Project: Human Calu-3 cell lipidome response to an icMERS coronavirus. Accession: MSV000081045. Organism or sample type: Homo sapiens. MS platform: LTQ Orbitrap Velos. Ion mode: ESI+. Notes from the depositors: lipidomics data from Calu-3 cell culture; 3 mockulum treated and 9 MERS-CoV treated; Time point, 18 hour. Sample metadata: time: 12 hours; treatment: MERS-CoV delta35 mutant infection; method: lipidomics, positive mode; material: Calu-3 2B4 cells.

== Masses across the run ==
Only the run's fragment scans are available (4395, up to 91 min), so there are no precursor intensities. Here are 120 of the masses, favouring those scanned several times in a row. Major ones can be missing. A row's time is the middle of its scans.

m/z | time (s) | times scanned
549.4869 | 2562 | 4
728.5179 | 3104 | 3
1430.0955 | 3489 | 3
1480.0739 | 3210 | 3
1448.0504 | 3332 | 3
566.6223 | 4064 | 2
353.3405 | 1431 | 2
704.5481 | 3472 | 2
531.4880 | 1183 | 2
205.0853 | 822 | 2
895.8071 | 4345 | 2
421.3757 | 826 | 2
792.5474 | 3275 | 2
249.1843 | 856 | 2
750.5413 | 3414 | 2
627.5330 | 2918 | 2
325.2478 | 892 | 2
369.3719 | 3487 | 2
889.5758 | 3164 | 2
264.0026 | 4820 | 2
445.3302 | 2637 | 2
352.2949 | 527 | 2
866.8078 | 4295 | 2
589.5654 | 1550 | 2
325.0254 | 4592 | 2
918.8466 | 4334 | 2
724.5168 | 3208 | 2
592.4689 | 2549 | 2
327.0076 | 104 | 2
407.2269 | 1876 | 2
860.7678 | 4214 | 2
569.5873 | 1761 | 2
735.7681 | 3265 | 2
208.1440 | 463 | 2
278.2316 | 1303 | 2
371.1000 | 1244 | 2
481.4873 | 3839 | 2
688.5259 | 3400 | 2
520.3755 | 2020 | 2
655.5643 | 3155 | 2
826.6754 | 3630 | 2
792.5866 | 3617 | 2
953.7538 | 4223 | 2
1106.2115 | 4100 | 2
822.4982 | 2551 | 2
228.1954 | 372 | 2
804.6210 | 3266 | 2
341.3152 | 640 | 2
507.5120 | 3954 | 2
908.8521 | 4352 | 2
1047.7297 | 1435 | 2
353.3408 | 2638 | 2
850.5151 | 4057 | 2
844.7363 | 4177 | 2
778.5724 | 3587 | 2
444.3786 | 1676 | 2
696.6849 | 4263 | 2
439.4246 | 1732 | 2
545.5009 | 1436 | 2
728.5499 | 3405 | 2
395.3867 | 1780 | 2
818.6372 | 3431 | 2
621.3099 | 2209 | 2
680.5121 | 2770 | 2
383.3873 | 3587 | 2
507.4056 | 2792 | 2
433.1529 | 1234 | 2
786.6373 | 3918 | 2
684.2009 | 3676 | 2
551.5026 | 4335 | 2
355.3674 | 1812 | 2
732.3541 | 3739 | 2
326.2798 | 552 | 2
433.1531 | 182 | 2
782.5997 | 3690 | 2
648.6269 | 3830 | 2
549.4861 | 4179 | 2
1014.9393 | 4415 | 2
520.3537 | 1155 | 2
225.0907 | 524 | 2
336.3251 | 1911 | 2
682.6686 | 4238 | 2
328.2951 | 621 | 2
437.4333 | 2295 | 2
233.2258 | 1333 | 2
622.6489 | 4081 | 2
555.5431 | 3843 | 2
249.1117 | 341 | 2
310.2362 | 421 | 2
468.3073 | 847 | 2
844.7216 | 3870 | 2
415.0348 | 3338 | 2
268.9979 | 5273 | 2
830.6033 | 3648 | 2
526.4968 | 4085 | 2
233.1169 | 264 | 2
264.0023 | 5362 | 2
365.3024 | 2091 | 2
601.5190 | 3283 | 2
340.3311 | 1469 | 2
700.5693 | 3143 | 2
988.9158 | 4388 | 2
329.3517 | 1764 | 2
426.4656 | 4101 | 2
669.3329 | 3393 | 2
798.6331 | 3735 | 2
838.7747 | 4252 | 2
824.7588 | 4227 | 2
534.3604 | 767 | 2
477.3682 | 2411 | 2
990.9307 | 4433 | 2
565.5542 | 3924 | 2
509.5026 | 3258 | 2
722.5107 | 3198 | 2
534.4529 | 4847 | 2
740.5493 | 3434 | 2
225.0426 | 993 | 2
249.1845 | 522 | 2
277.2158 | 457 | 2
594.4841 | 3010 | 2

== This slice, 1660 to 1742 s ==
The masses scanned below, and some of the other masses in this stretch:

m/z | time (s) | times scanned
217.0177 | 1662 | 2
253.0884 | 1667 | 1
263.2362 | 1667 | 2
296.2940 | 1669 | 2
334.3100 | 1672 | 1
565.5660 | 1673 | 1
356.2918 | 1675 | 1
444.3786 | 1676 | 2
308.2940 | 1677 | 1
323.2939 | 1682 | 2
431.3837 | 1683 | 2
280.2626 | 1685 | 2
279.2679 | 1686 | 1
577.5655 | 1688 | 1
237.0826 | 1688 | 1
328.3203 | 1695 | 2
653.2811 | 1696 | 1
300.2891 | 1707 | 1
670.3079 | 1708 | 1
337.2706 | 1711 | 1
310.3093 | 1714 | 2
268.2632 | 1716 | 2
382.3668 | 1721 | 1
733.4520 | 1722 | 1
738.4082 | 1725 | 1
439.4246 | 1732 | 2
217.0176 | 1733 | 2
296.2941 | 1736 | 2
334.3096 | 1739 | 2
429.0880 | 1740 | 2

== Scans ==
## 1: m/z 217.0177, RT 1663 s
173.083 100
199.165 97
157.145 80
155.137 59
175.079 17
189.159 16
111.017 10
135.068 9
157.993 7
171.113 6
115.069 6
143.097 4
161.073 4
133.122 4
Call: No formula scored well. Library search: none.

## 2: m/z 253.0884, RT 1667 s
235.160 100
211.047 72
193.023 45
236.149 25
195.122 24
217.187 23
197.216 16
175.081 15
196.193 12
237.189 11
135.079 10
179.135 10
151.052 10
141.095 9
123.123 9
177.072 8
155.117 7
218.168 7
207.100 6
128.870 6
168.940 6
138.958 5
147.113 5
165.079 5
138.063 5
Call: No formula scored well. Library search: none.

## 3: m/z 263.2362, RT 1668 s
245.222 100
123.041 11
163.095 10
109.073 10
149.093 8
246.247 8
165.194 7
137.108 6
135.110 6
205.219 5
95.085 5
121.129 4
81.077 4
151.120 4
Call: Composition C18H31O+; not identified further. This ion alone may not settle the call.

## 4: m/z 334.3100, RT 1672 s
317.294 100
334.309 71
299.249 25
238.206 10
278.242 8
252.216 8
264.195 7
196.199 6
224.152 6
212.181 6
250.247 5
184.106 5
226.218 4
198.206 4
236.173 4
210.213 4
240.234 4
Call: Best ion formula, uncertain: C22H40NO+. A better scan would help confirm this. Some main peaks are unassigned, so the spectrum may be mixed.

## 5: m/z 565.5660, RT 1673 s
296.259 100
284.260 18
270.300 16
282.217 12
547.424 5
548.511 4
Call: Composition C36H73N2O2+; not identified further. A better scan would help confirm this.

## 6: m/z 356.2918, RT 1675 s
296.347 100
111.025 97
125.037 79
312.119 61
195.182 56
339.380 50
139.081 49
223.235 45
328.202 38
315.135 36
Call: Composition C22H39NNaO+; not identified further. This ion alone may not settle the call.

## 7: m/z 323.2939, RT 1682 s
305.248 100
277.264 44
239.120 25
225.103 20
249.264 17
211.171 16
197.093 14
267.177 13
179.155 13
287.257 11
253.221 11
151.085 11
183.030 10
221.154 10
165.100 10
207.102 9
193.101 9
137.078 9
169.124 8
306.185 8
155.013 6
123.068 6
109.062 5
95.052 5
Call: Composition C21H39O2+; not identified further. A better scan would help confirm this. Some main peaks are unassigned, so the spectrum may be mixed.

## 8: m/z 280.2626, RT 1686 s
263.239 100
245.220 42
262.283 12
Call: Best ion formula, uncertain: C18H34NO+.

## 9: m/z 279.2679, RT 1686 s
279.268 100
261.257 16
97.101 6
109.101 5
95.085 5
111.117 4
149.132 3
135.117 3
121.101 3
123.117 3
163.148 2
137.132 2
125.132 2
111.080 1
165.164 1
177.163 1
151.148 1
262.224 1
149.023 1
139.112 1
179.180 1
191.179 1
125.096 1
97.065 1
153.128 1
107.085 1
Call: Tentatively the lipid FA 19:1 (C19H36O2, [M+H-H2O]+).
Peaks: 279.268 = C19H35O+ (precursor); 261.257 = C19H33+ (loss of H2O); 191.179 = C14H23+ (loss of C5H12O); 179.180 = C13H23+; 177.163 = C13H21+; 165.164 = C12H21+; 163.148 = C12H19+; 153.128 = C10H17O+; 151.148 = C11H19+; 149.132 = C11H17+; 139.112 = C9H15O+; 137.132 = C10H17+; 135.117 = C10H15+; 125.132 = C9H17+; 125.096 = C8H13O+; 123.117 = C9H15+; 121.101 = C9H13+; 111.117 = C8H15+; 111.080 = C7H11O+; 109.101 = C8H13+; 107.085 = C8H11+; 97.101 = C7H13+; 97.065 = C6H9O+; 95.085 = C7H11+

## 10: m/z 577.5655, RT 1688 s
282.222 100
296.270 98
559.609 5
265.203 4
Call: Formula candidates: C37H73N2O2+, score 0.69. If right, neutral C37H72N2O2, [M+H]+. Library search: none.

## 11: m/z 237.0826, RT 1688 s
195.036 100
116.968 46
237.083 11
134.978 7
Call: Likely inorganic or metal-containing ion.

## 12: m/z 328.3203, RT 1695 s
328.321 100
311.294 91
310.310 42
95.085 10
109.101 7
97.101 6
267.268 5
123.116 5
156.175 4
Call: [M+H]+ of C20H41NO2; probably NAE 18:0, CCCCCCCCCCCCCCCCCC(=O)NCCO or a near isomer. Class: Organonitrogen compounds.
Peaks: 328.321 = C20H42NO2+ (precursor); 311.294 = C20H39O2+ (loss of NH3); 310.310 = C20H40NO+ (loss of H2O); 267.268 = C18H35O+ (loss of C2H7NO); 156.175 = C10H22N+; 123.116 = C9H15+; 109.101 = C8H13+; 97.101 = C7H13+; 95.085 = C7H11+

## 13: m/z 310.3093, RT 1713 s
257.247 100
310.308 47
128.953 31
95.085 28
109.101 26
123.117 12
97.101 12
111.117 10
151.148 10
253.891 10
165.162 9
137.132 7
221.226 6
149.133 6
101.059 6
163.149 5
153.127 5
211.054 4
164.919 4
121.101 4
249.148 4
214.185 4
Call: Best ion formula, uncertain: C20H40NO+. Some main peaks are unassigned, so the spectrum may be mixed.

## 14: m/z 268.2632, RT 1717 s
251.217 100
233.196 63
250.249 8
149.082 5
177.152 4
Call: Composition C17H34NO+; not identified further. A better scan would help confirm this. Some main peaks are unassigned, so the spectrum may be mixed.

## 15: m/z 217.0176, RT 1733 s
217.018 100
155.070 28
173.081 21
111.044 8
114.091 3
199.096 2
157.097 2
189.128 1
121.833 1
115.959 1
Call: Fragments with one fitting formula: 111.044 C6H7O2+. No formula scored well. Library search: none.

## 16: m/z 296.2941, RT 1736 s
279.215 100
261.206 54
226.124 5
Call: Composition C19H38NO+; not identified further. A better scan would help confirm this. Some main peaks are unassigned, so the spectrum may be mixed.

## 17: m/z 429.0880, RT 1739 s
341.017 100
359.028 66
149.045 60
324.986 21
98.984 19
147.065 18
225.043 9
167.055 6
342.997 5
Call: Likely siloxane background ion.

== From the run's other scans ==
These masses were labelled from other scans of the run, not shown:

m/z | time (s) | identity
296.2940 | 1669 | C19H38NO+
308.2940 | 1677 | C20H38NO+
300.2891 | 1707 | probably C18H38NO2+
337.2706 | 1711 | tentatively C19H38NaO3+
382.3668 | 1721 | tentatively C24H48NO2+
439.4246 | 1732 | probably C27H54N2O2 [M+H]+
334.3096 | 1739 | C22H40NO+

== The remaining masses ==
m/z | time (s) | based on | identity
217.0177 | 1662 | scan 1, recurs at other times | unknown (perhaps background, or a peak's tail)
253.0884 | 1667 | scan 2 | unknown
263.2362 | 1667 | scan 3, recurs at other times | probably C18H31O+ (perhaps background, or a peak's tail)
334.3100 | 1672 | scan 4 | tentatively C22H40NO+ (the spectrum may be mixed)
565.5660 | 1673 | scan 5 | probably C36H73N2O2+
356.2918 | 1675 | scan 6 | probably C22H39NNaO+
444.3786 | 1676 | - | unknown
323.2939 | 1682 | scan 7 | probably C21H39O2+ (the spectrum may be mixed)
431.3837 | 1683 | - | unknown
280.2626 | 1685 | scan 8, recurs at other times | tentatively C18H34NO+ (perhaps background, or a peak's tail)
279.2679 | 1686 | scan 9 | tentatively FA 19:1, C19H36O2 [M+H-H2O]+
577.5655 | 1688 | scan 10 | unknown
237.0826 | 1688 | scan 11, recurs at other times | probably an inorganic or metal-containing ion (perhaps background, or a peak's tail)
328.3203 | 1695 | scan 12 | likely NAE 18:0 or an isomer, C20H41NO2 [M+H]+
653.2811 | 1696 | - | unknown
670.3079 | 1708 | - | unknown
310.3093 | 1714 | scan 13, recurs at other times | tentatively C20H40NO+ (the spectrum may be mixed) (perhaps background, or a peak's tail)
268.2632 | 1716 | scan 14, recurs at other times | probably C17H34NO+ (the spectrum may be mixed) (perhaps background, or a peak's tail)
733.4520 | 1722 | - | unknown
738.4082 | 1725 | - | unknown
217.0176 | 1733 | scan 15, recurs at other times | unknown (perhaps background, or a peak's tail)
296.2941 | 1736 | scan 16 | probably C19H38NO+ (the spectrum may be mixed)
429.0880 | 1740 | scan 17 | probably a siloxane background ion